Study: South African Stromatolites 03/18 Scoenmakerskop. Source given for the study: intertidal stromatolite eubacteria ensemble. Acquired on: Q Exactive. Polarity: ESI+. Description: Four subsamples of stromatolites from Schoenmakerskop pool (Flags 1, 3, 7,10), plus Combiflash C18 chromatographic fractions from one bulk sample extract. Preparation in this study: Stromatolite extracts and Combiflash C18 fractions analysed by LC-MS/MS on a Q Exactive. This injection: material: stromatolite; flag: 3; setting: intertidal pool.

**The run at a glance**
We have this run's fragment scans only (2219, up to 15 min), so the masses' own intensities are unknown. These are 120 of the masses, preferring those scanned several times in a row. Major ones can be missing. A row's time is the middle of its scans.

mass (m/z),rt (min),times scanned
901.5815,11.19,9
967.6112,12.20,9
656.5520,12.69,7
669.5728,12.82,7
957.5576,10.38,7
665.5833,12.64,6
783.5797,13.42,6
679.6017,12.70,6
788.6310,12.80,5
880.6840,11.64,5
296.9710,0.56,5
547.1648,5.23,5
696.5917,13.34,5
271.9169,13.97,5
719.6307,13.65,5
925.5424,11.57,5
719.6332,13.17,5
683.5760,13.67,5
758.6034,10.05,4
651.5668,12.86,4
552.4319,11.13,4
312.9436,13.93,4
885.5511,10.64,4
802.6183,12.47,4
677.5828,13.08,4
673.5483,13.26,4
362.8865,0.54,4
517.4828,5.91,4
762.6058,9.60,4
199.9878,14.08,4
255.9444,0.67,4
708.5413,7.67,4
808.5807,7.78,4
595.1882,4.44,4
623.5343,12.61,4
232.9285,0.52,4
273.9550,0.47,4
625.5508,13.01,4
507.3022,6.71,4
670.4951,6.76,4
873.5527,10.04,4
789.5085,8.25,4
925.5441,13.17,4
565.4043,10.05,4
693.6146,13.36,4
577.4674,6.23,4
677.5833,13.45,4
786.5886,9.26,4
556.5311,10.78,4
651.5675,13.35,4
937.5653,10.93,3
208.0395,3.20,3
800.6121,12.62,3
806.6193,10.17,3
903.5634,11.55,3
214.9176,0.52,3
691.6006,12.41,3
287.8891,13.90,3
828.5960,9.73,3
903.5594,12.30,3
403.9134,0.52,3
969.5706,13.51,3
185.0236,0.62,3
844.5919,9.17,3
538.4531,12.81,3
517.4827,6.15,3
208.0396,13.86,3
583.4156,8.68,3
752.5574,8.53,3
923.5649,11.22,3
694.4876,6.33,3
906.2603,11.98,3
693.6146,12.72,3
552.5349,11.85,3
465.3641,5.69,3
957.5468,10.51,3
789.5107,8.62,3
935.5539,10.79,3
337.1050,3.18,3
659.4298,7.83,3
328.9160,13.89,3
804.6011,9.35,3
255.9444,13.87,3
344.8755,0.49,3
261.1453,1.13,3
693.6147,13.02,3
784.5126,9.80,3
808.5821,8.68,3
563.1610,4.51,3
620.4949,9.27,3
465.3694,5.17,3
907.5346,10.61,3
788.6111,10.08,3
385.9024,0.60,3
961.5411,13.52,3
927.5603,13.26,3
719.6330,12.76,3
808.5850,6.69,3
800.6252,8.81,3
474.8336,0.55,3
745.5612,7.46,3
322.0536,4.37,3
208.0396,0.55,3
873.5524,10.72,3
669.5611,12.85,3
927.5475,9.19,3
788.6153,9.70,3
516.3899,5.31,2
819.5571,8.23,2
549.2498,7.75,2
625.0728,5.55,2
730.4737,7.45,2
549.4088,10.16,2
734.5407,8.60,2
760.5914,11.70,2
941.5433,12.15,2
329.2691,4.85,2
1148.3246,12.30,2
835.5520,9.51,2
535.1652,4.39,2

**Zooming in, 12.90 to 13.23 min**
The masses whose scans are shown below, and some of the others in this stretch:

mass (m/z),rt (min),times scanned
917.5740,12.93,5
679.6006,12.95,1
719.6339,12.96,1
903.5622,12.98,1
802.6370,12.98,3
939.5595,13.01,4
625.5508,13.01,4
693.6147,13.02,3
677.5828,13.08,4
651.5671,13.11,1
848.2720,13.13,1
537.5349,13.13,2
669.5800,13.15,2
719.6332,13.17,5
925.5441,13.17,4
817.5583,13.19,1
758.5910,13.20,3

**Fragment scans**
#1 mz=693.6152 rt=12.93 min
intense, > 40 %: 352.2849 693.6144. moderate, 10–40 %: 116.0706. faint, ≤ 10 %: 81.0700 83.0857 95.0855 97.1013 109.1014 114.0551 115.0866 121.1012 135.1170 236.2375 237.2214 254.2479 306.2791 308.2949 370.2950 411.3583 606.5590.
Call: Likely formula C42H80N2O5 ([M+H]+, ion C42H81N2O5+). This scan alone may not settle the call. Estimated probability 0.82.
Peak formulas, by exact mass:
m/z 81.0700 C6H9+
m/z 83.0857 C6H11+
m/z 97.1013 C7H13+
m/z 115.0866 C5H11N2O+
m/z 116.0706 C5H10NO2+
m/z 121.1012 C9H13+
m/z 237.2214 C16H29O+
m/z 306.2791 C20H36NO+
m/z 352.2849 C21H38NO3+
m/z 411.3583 C24H47N2O3+
m/z 693.6144 C42H81N2O5+ (precursor)
Chance of each structure for C42H80N2O5 [M+H]+:
CCCCCCCCC=CCCCCCCCC(=O)OC(CCCCCCCCCC)CCCCCCCC(=O)NC(CCCN)C(=O)O (0.12)
CCCCCCCCC=CCCCCCCCC(=O)OC(CCCCCCCCCCCCCCCC)CC(=O)NC(CCCN)C(=O)O (in silico) (0.05)
CCCCCCCCCCCCCCCC(CC(=O)NC(CCCN)C(=O)O)OC(=O)CCCCCCCCCC1CC1CCCCCC (0.04)
not listed (0.79)

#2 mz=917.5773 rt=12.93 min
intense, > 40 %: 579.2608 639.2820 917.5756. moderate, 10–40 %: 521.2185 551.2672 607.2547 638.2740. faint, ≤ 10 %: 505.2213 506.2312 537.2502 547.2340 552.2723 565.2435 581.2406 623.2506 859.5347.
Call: Likely formula C56H76N4O7 ([M+H]+, ion C56H77N4O7+). This scan alone may not settle the call. Estimated probability 0.74.
Peak formulas, by exact mass:
m/z 521.2185 C31H29N4O4+
m/z 551.2672 C33H35N4O4+
m/z 579.2608 C34H35N4O5+
m/z 581.2406 C33H33N4O6+
m/z 607.2547 C35H35N4O6+
m/z 623.2506 C35H35N4O7+
m/z 638.2740 C36H38N4O7+•
m/z 639.2820 C36H39N4O7+
m/z 917.5756 C56H77N4O7+ (precursor)
Chance of each structure for C56H76N4O7 [M+H]+:
C=Cc1c(C)c2cc3nc(c4c5nc(cc6[nH]c(cc1[nH]2)c(C)c6CC)C(C)=C5C(=O)OC4(OC)C(=O)OC)C(CCC(=O)OCC=C(C)CCCC(C)CCCC(C)CCCC(C)C)C3C (0.29)
C=Cc1c2[nH]c(c1C)C=C1N=C(C(=C(O)C(=O)OC)C3=NC(=CC4=NC(=C2)C(C)=C4CC)C(C)=C3C(=O)OC)C(CCC(=O)OCC=C(C)CCCC(C)CCCC(C)CCCC(C)C)C1C (0.20)
not listed (0.51)

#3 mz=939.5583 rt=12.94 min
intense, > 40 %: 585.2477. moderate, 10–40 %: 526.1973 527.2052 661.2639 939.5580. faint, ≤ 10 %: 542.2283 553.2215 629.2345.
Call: Best ion formula, uncertain: C56H76N4NaO7+. Another ion of the same compound would help confirm this. Estimated probability 0.64.

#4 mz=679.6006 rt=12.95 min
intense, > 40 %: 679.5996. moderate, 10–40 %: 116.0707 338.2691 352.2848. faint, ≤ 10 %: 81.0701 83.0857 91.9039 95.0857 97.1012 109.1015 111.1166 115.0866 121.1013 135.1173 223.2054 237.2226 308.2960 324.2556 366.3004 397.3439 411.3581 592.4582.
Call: Best ion formula, uncertain: C41H79N2O5+. Estimated probability 0.59.
Peak formulas, by exact mass:
m/z 81.0701 C6H9+
m/z 83.0857 C6H11+
m/z 95.0857 C7H11+
m/z 97.1012 C7H13+
m/z 109.1015 C8H13+
m/z 115.0866 C5H11N2O+
m/z 116.0707 C5H10NO2+
m/z 121.1013 C9H13+
m/z 135.1173 C10H15+
m/z 223.2054 C15H27O+
m/z 237.2226 C16H29O+
m/z 308.2960 C20H38NO+
m/z 338.2691 C20H36NO3+
m/z 352.2848 C21H38NO3+
m/z 366.3004 C22H40NO3+
m/z 397.3439 C23H45N2O3+
m/z 411.3581 C24H47N2O3+
m/z 679.5996 C41H79N2O5+ (precursor)
Chance of each structure for C41H78N2O5 [M+H]+:
CCCCCCCCC=CCCCCCCCC(=O)OC(CCCCCCCCC)CCCCCCCC(=O)NC(CCCN)C(=O)O (0.13)
CCCCCCCCC=CCCCCCCCC(=O)OC(CCCCCCCCCCCCCCC)CC(=O)NC(CCCN)C(=O)O (in silico) (0.04)
not listed (0.83)

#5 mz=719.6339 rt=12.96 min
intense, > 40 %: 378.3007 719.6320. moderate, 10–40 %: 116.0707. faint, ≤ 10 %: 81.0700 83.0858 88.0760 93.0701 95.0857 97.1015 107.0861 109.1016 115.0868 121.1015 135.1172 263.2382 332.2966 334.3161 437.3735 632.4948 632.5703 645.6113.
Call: Best ion formula, uncertain: C44H83N2O5+. Estimated probability 0.52.
Peak formulas, by exact mass:
m/z 81.0700 C6H9+
m/z 83.0858 C6H11+
m/z 93.0701 C7H9+
m/z 95.0857 C7H11+
m/z 109.1016 C8H13+
m/z 115.0868 C5H11N2O+
m/z 116.0707 C5H10NO2+
m/z 263.2382 C18H31O+
m/z 332.2966 C22H38NO+
m/z 378.3007 C23H40NO3+
m/z 437.3735 C26H49N2O3+
m/z 719.6320 C44H83N2O5+ (precursor)

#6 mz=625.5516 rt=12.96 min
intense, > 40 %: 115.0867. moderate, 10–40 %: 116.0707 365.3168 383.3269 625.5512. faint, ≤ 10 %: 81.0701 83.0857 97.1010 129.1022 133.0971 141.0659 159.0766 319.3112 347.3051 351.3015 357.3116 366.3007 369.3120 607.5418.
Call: Likely formula C37H72N2O5 ([M+H]+, ion C37H73N2O5+). Estimated probability 0.99. Class: Carboxylic acids and derivatives.
Peak formulas, by exact mass:
m/z 115.0867 C5H11N2O+
m/z 116.0707 C5H10NO2+
m/z 129.1022 C6H13N2O+
m/z 351.3015 C21H39N2O2+
m/z 365.3168 C22H41N2O2+
m/z 366.3007 C22H40NO3+
m/z 383.3269 C22H43N2O3+
m/z 625.5512 C37H73N2O5+ (precursor)
Chance of each structure for C37H72N2O5 [M+H]+:
Ornithine-containing lipid, CC(C)CCCCCCCCCCCC(=O)OC(CCCCCCCCCCCC(C)C)CC(=O)NC(CCCN)C(=O)O (0.14)
CCCCCCCCCCCCCCCC(=O)OC(CCCCCCCC)CCCCCCC(=O)NC(CCCN)C(=O)O (0.04)
not listed (0.82)

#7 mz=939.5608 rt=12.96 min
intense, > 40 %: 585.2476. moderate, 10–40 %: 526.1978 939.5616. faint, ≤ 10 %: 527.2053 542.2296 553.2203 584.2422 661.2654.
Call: Likely formula C56H76N4O7 ([M+Na]+, ion C56H76N4NaO7+). Estimated probability 0.70. Class: Tetrapyrroles and derivatives. Another ion of the same compound would help confirm this.

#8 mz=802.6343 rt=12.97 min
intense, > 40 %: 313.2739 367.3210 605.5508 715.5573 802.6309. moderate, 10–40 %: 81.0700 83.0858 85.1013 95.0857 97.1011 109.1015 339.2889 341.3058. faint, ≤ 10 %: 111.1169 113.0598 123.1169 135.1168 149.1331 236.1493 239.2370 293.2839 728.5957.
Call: Low-mass fragments fit 149.1331 C11H17+, 123.1169 C9H15+, 111.1169 C8H15+, 109.1015 C8H13+, 97.1011 C7H13+, 95.0857 C7H11+, 85.1013 C6H13+, 83.0858 C6H11+, 81.0700 C6H9+. No confident formula. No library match.

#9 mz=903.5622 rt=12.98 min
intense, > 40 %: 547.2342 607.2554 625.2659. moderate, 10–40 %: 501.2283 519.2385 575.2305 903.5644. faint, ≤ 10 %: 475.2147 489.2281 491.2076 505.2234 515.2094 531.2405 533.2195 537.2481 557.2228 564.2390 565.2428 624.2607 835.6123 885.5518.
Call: Likely formula C55H74N4O7 ([M+H]+, ion C55H75N4O7+). Estimated probability 0.80. Class: Tetrapyrroles and derivatives.
Peak formulas, by exact mass:
m/z 475.2147 C30H27N4O2+
m/z 533.2195 C32H29N4O4+
m/z 547.2342 C33H31N4O4+
m/z 565.2428 C33H33N4O5+
m/z 575.2305 C34H31N4O5+
m/z 607.2554 C35H35N4O6+
m/z 625.2659 C35H37N4O7+
m/z 903.5644 C55H75N4O7+ (precursor)
Chance of each structure for C55H74N4O7 [M+H]+:
C=Cc1c(C)c2cc3nc(c4c5nc(cc6[nH]c(cc1[nH]2)c(C)c6CC)C(C)=C5C(=O)OC4(O)C(=O)OC)C(CCC(=O)OCC=C(C)CCCC(C)CCCC(C)CCCC(C)C)C3C (0.29)
C=Cc1c(C)c2cc3nc(c4c5[nH]c(cc6nc(cc1[nH]2)C(CO)=C6CC)c(C)c5C(=O)C4(O)C(=O)OC)C(CCC(=O)OCC=C(C)CCCC(C)CCCC(C)CCCC(C)C)C3C (in silico) (0.09)
not listed (0.62)

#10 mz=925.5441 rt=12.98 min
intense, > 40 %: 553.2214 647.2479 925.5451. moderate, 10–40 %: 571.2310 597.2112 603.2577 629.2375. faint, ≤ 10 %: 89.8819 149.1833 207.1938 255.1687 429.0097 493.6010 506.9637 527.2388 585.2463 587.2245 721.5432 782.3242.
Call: Likely formula C55H74N4O7 ([M+Na]+, ion C55H74N4NaO7+). Estimated probability 0.75. Class: Tetrapyrroles and derivatives. Another ion of the same compound would help confirm this.
Peak formulas, by exact mass:
m/z 527.2388 C31H36NaO6+
m/z 571.2310 C33H32N4NaO4+
m/z 585.2463 C34H34N4NaO4+
m/z 597.2112 C34H30N4NaO5+
m/z 629.2375 C35H34N4NaO6+
m/z 925.5451 C55H74N4NaO7+ (precursor)

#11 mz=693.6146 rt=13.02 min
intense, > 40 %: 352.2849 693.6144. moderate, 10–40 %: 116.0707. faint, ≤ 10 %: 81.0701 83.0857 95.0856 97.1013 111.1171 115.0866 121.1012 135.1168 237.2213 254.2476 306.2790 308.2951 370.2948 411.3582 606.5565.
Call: Likely formula C42H80N2O5 ([M+H]+, ion C42H81N2O5+). This scan alone may not settle the call. Estimated probability 0.85.
Peak formulas, by exact mass:
m/z 83.0857 C6H11+
m/z 97.1013 C7H13+
m/z 115.0866 C5H11N2O+
m/z 116.0707 C5H10NO2+
m/z 121.1012 C9H13+
m/z 237.2213 C16H29O+
m/z 306.2790 C20H36NO+
m/z 352.2849 C21H38NO3+
m/z 411.3582 C24H47N2O3+
m/z 693.6144 C42H81N2O5+ (precursor)
Chance of each structure for C42H80N2O5 [M+H]+:
CCCCCCCCC=CCCCCCCCC(=O)OC(CCCCCCCCCC)CCCCCCCC(=O)NC(CCCN)C(=O)O (0.12)
CCCCCCCCC=CCCCCCCCC(=O)OC(CCCCCCCCCCCCCCCC)CC(=O)NC(CCCN)C(=O)O (in silico) (0.05)
CCCCCCCCCCCCCCCC(CC(=O)NC(CCCN)C(=O)O)OC(=O)CCCCCCCCCC1CC1CCCCCC (0.04)
not listed (0.79)

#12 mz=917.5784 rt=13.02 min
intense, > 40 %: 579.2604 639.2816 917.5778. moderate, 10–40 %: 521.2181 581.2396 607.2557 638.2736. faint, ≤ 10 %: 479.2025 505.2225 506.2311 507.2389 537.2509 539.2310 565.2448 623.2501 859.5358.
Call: Likely formula C56H76N4O7 ([M+H]+, ion C56H77N4O7+). Estimated probability 0.72. Class: Tetrapyrroles and derivatives. This scan alone may not settle the call.
Peak formulas, by exact mass:
m/z 521.2181 C31H29N4O4+
m/z 579.2604 C34H35N4O5+
m/z 581.2396 C33H33N4O6+
m/z 607.2557 C35H35N4O6+
m/z 623.2501 C35H35N4O7+
m/z 638.2736 C36H38N4O7+•
m/z 639.2816 C36H39N4O7+
m/z 917.5778 C56H77N4O7+ (precursor)
Chance of each structure for C56H76N4O7 [M+H]+:
C=Cc1c(C)c2cc3nc(c4c5nc(cc6[nH]c(cc1[nH]2)c(C)c6CC)C(C)=C5C(=O)OC4(OC)C(=O)OC)C(CCC(=O)OCC=C(C)CCCC(C)CCCC(C)CCCC(C)C)C3C (0.29)
C=Cc1c2[nH]c(c1C)C=C1N=C(C(=C(O)C(=O)OC)C3=NC(=CC4=NC(=C2)C(C)=C4CC)C(C)=C3C(=O)OC)C(CCC(=O)OCC=C(C)CCCC(C)CCCC(C)CCCC(C)C)C1C (0.20)
not listed (0.51)

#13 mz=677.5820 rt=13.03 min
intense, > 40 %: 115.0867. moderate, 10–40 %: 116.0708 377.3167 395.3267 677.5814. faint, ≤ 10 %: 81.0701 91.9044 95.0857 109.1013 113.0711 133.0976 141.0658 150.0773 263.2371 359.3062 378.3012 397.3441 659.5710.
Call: Likely formula C41H76N2O5 ([M+H]+, ion C41H77N2O5+). Estimated probability 0.91. Class: Carboxylic acids and derivatives.
Peak formulas, by exact mass:
m/z 115.0867 C5H11N2O+
m/z 116.0708 C5H10NO2+
m/z 150.0773 C5H12NO4+
m/z 263.2371 C18H31O+
m/z 359.3062 C23H39N2O+
m/z 377.3167 C23H41N2O2+
m/z 378.3012 C23H40NO3+
m/z 395.3267 C23H43N2O3+
m/z 677.5814 C41H77N2O5+ (precursor)
Chance of each structure for C41H76N2O5 [M+H]+:
CCCCCCCCC=CCCCCCCCC(=O)OC(C=CCCCCCCCC)CCCCCCC(=O)NC(CCCN)C(=O)O (0.06)
CCCCCCCCC=CCCCCCCCC(=O)OC(CCCCCC=CCCCCCCCC)CC(=O)NC(CCCN)C(=O)O (in silico) (0.05)
not listed (0.89)

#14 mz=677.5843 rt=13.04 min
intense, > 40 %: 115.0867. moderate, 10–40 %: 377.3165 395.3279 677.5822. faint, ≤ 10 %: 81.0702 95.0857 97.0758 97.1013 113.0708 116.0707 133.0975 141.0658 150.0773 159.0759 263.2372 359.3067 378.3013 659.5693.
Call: Likely formula C41H76N2O5 ([M+H]+, ion C41H77N2O5+). Estimated probability 0.92. Class: Carboxylic acids and derivatives.
Peak formulas, by exact mass:
m/z 115.0867 C5H11N2O+
m/z 116.0707 C5H10NO2+
m/z 359.3067 C23H39N2O+
m/z 377.3165 C23H41N2O2+
m/z 378.3013 C23H40NO3+
m/z 395.3279 C23H43N2O3+
m/z 677.5822 C41H77N2O5+ (precursor)
Chance of each structure for C41H76N2O5 [M+H]+:
CCCCCCCCC=CCCCCCCCC(=O)OC(C=CCCCCCCCC)CCCCCCC(=O)NC(CCCN)C(=O)O (0.06)
CCCCCCCCC=CCCCCCCCC(=O)OC(CCCCCC=CCCCCCCCC)CC(=O)NC(CCCN)C(=O)O (in silico) (0.05)
not listed (0.89)

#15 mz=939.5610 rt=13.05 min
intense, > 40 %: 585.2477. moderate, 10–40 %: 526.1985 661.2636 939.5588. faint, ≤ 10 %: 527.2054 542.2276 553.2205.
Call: Best ion formula, uncertain: C56H76N4NaO7+. Another ion of the same compound would help confirm this. Estimated probability 0.51.

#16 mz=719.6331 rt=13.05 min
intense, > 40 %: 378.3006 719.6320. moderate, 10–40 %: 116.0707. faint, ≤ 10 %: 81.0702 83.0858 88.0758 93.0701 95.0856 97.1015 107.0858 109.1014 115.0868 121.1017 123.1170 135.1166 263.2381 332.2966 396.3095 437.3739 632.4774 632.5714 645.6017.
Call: Best ion formula, uncertain: C44H83N2O5+. Estimated probability 0.52.
Peak formulas, by exact mass:
m/z 81.0702 C6H9+
m/z 83.0858 C6H11+
m/z 95.0856 C7H11+
m/z 109.1014 C8H13+
m/z 116.0707 C5H10NO2+
m/z 263.2381 C18H31O+
m/z 332.2966 C22H38NO+
m/z 378.3006 C23H40NO3+
m/z 437.3739 C26H49N2O3+
m/z 719.6320 C44H83N2O5+ (precursor)

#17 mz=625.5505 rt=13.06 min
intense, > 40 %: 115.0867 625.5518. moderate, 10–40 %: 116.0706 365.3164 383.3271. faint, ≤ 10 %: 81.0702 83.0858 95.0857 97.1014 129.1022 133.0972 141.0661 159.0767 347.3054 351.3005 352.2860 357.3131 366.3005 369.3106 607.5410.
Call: Likely formula C37H72N2O5 ([M+H]+, ion C37H73N2O5+). Estimated probability 0.98. Class: Carboxylic acids and derivatives.
Peak formulas, by exact mass:
m/z 115.0867 C5H11N2O+
m/z 116.0706 C5H10NO2+
m/z 351.3005 C21H39N2O2+
m/z 365.3164 C22H41N2O2+
m/z 366.3005 C22H40NO3+
m/z 369.3106 C21H41N2O3+
m/z 383.3271 C22H43N2O3+
m/z 607.5410 C37H71N2O4+ loss of H2O
m/z 625.5518 C37H73N2O5+ (precursor)
Chance of each structure for C37H72N2O5 [M+H]+:
Ornithine-containing lipid, CC(C)CCCCCCCCCCCC(=O)OC(CCCCCCCCCCCC(C)C)CC(=O)NC(CCCN)C(=O)O (0.14)
CCCCCCCCCCCCCCCC(=O)OC(CCCCCCCC)CCCCCCC(=O)NC(CCCN)C(=O)O (0.04)
not listed (0.82)

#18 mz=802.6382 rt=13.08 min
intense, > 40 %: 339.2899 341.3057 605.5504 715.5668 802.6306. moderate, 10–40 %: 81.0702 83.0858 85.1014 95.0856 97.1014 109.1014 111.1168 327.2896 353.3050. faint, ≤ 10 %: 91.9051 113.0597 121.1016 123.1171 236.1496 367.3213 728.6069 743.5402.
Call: Level 3: MGDG 18:0_18:1 | C45H84O10 | [M+NH4]+.
Peak formulas, by exact mass:
m/z 81.0702 C6H9+
m/z 83.0858 C6H11+
m/z 85.1014 C6H13+
m/z 95.0856 C7H11+
m/z 97.1014 C7H13+
m/z 109.1014 C8H13+
m/z 111.1168 C8H15+
m/z 113.0597 C6H9O2+
m/z 121.1016 C9H13+
m/z 123.1171 C9H15+
m/z 236.1496 C10H22NO5+
m/z 327.2896 C20H39O3+
m/z 339.2899 C21H39O3+
m/z 341.3057 C21H41O3+
m/z 353.3050 C22H41O3+
m/z 367.3213 C23H43O3+
m/z 605.5504 C39H73O4+
m/z 728.6069 C42H82NO8+ loss of C3H6O2

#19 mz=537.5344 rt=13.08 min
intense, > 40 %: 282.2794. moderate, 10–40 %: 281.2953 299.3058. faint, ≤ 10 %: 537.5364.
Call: [M+H]+ of C34H68N2O2; probably N-[2-(hexadecanoylamino)ethyl]hexadecanamide, CCCCCCCCCCCCCCCC(=O)NCCNC(=O)CCCCCCCCCCCCCCC or a near isomer. Estimated probability 0.73. Class: Fatty Acyls.
Peak formulas, by exact mass:
m/z 281.2953 C18H37N2+
m/z 282.2794 C18H36NO+
m/z 299.3058 C18H39N2O+
m/z 537.5364 C34H69N2O2+ (precursor)

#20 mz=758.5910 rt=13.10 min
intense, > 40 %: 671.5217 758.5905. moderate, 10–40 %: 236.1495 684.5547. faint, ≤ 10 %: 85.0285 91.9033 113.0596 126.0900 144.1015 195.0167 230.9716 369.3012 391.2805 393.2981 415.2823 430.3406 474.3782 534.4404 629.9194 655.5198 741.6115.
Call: Level 3: DGTS 36:5 | C46H79NO7 | [M+H]+.
Peak formulas, by exact mass:
m/z 113.0596 C6H9O2+
m/z 144.1015 C7H14NO2+
m/z 236.1495 C10H22NO5+
m/z 474.3782 C26H52NO6+
m/z 671.5217 C42H71O6+ loss of C4H9NO
m/z 684.5547 C43H74NO5+ loss of C3H6O2
m/z 758.5905 C46H80NO7+ (precursor)

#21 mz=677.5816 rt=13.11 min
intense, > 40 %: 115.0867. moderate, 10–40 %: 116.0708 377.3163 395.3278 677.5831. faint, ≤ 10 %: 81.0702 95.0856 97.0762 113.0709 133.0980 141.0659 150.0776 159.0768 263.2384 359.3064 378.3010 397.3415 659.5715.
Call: Likely formula C41H76N2O5 ([M+H]+, ion C41H77N2O5+). Estimated probability 0.92. Class: Carboxylic acids and derivatives.
Peak formulas, by exact mass:
m/z 115.0867 C5H11N2O+
m/z 116.0708 C5H10NO2+
m/z 359.3064 C23H39N2O+
m/z 377.3163 C23H41N2O2+
m/z 378.3010 C23H40NO3+
m/z 395.3278 C23H43N2O3+
m/z 677.5831 C41H77N2O5+ (precursor)
Chance of each structure for C41H76N2O5 [M+H]+:
CCCCCCCCC=CCCCCCCCC(=O)OC(C=CCCCCCCCC)CCCCCCC(=O)NC(CCCN)C(=O)O (0.06)
CCCCCCCCC=CCCCCCCCC(=O)OC(CCCCCC=CCCCCCCCC)CC(=O)NC(CCCN)C(=O)O (in silico) (0.05)
not listed (0.89)

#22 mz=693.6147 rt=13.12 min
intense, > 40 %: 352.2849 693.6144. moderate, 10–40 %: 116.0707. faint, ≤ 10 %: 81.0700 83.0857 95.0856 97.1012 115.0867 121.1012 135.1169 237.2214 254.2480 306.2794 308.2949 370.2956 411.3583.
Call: Likely formula C42H80N2O5 ([M+H]+, ion C42H81N2O5+). Estimated probability 0.78. Class: Carboxylic acids and derivatives. This scan alone may not settle the call.
Peak formulas, by exact mass:
m/z 83.0857 C6H11+
m/z 97.1012 C7H13+
m/z 116.0707 C5H10NO2+
m/z 121.1012 C9H13+
m/z 237.2214 C16H29O+
m/z 306.2794 C20H36NO+
m/z 352.2849 C21H38NO3+
m/z 411.3583 C24H47N2O3+
m/z 693.6144 C42H81N2O5+ (precursor)
Chance of each structure for C42H80N2O5 [M+H]+:
CCCCCCCCC=CCCCCCCCC(=O)OC(CCCCCCCCCC)CCCCCCCC(=O)NC(CCCN)C(=O)O (0.04)
CCCCCCCCCCCCCCCC(CC(=O)NC(CCCN)C(=O)O)OC(=O)CCCCCCCCCC1CC1CCCCCC (0.04)
CCCCCCCCCC=CCCCCCCCC(=O)OC(CCCCCCCCC)CCCCCCCC(=O)NC(CCCN)C(=O)O (0.03)
not listed (0.89)

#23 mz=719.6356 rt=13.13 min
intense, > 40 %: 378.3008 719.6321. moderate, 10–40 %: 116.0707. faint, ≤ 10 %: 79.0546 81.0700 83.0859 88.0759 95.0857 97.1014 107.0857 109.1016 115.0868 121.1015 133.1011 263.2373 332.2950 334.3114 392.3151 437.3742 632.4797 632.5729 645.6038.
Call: Best ion formula, uncertain: C44H83N2O5+. Estimated probability 0.52.
Peak formulas, by exact mass:
m/z 81.0700 C6H9+
m/z 83.0859 C6H11+
m/z 95.0857 C7H11+
m/z 109.1016 C8H13+
m/z 116.0707 C5H10NO2+
m/z 263.2373 C18H31O+
m/z 332.2950 C22H38NO+
m/z 378.3008 C23H40NO3+
m/z 437.3742 C26H49N2O3+
m/z 719.6321 C44H83N2O5+ (precursor)

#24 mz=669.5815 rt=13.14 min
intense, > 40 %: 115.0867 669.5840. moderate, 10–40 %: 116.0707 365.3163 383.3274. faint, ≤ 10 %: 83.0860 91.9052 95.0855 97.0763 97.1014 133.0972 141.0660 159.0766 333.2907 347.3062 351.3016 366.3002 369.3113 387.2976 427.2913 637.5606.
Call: Likely formula C39H76N2O6 ([M+H]+, ion C39H77N2O6+). Estimated probability 0.95. Class: Carboxylic acids and derivatives.
Peak formulas, by exact mass:
m/z 115.0867 C5H11N2O+
m/z 116.0707 C5H10NO2+
m/z 347.3062 C22H39N2O+
m/z 351.3016 C21H39N2O2+
m/z 365.3163 C22H41N2O2+
m/z 366.3002 C22H40NO3+
m/z 369.3113 C21H41N2O3+
m/z 383.3274 C22H43N2O3+
m/z 669.5840 C39H77N2O6+ (precursor)
Chance of each structure for C39H76N2O6 [M+H]+:
CCCCCCCCCCCCCCCC(CC(=O)NC(CCCN)C(=O)O)OC(=O)CC(O)CCCCCCCCCCCCC (in silico) (0.06)
CC(C)CCCCCCCCCCCC(O)CC(=O)OC(CCCCCCCCCCCC(C)C)CC(=O)NC(CCCN)C(=O)O (in silico) (0.04)
not listed (0.90)

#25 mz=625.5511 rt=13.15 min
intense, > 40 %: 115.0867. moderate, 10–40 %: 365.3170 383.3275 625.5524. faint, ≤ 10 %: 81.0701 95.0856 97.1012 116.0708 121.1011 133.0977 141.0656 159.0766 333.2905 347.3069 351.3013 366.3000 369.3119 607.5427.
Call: Likely formula C37H72N2O5 ([M+H]+, ion C37H73N2O5+). Estimated probability 0.98.
Peak formulas, by exact mass:
m/z 115.0867 C5H11N2O+
m/z 116.0708 C5H10NO2+
m/z 351.3013 C21H39N2O2+
m/z 365.3170 C22H41N2O2+
m/z 366.3000 C22H40NO3+
m/z 369.3119 C21H41N2O3+
m/z 383.3275 C22H43N2O3+
m/z 625.5524 C37H73N2O5+ (precursor)
Chance of each structure for C37H72N2O5 [M+H]+:
Ornithine-containing lipid, CC(C)CCCCCCCCCCCC(=O)OC(CCCCCCCCCCCC(C)C)CC(=O)NC(CCCN)C(=O)O (0.14)
CCCCCCCCCCCCCCCC(=O)OC(CCCCCCCC)CCCCCCC(=O)NC(CCCN)C(=O)O (0.04)
not listed (0.82)

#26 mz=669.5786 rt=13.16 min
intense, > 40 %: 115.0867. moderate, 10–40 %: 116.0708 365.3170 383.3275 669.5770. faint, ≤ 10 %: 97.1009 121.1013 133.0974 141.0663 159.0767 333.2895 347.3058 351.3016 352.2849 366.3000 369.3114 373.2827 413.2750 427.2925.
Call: Likely formula C39H76N2O6 ([M+H]+, ion C39H77N2O6+). Estimated probability 0.94.
Peak formulas, by exact mass:
m/z 115.0867 C5H11N2O+
m/z 116.0708 C5H10NO2+
m/z 133.0974 C5H13N2O2+
m/z 159.0767 C6H11N2O3+
m/z 347.3058 C22H39N2O+
m/z 351.3016 C21H39N2O2+
m/z 365.3170 C22H41N2O2+
m/z 366.3000 C22H40NO3+
m/z 369.3114 C21H41N2O3+
m/z 383.3275 C22H43N2O3+
m/z 669.5770 C39H77N2O6+ (precursor)
Chance of each structure for C39H76N2O6 [M+H]+:
CCCCCCCCCCCCCCCC(CC(=O)NC(CCCN)C(=O)O)OC(=O)CC(O)CCCCCCCCCCCCC (in silico) (0.06)
CC(C)CCCCCCCCCCCC(O)CC(=O)OC(CCCCCCCCCCCC(C)C)CC(=O)NC(CCCN)C(=O)O (in silico) (0.04)
not listed (0.90)

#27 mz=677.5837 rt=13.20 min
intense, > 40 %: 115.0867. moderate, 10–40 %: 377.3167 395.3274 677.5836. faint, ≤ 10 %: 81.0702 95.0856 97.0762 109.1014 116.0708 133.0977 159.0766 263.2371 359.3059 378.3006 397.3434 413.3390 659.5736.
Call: Likely formula C41H76N2O5 ([M+H]+, ion C41H77N2O5+). Estimated probability 0.92. Class: Carboxylic acids and derivatives.
Peak formulas, by exact mass:
m/z 95.0856 C7H11+
m/z 115.0867 C5H11N2O+
m/z 116.0708 C5H10NO2+
m/z 359.3059 C23H39N2O+
m/z 377.3167 C23H41N2O2+
m/z 378.3006 C23H40NO3+
m/z 395.3274 C23H43N2O3+
m/z 677.5836 C41H77N2O5+ (precursor)
Chance of each structure for C41H76N2O5 [M+H]+:
CCCCCCCCC=CCCCCCCCC(=O)OC(C=CCCCCCCCC)CCCCCCC(=O)NC(CCCN)C(=O)O (0.06)
CCCCCCCCC=CCCCCCCCC(=O)OC(CCCCCC=CCCCCCCCC)CC(=O)NC(CCCN)C(=O)O (in silico) (0.05)
not listed (0.89)

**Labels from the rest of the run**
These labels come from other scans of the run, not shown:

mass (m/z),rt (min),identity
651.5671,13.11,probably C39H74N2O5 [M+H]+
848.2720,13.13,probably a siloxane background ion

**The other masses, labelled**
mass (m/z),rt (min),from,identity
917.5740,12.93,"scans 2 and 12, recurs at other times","probably C56H76N4O7 [M+H]+ (perhaps background, or a peak's tail)"
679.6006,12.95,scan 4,tentatively C41H79N2O5+
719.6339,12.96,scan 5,tentatively C44H83N2O5+
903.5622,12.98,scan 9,probably C55H74N4O7 [M+H]+
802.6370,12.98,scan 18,"MGDG 18:0_18:1, C45H84O10 [M+NH4]+"
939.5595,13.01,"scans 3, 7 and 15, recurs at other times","probably C56H76N4O7 [M+Na]+ (perhaps background, or a peak's tail)"
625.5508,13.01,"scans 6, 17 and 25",probably C37H72N2O5 [M+H]+
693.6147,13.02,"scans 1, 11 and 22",probably C42H80N2O5 [M+H]+
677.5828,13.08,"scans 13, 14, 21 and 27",probably C41H76N2O5 [M+H]+
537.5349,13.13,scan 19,"likely N-[2-(hexadecanoylamino)ethyl]hexadecanamide or an isomer, C34H68N2O2 [M+H]+, usually a lab contaminant"
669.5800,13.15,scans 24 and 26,probably C39H76N2O6 [M+H]+
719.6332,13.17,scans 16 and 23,tentatively C44H83N2O5+
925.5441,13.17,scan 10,probably C55H74N4O7 [M+Na]+
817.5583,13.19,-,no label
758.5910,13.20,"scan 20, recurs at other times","DGTS 36:5, C46H79NO7 [M+H]+ (perhaps background, or a peak's tail)"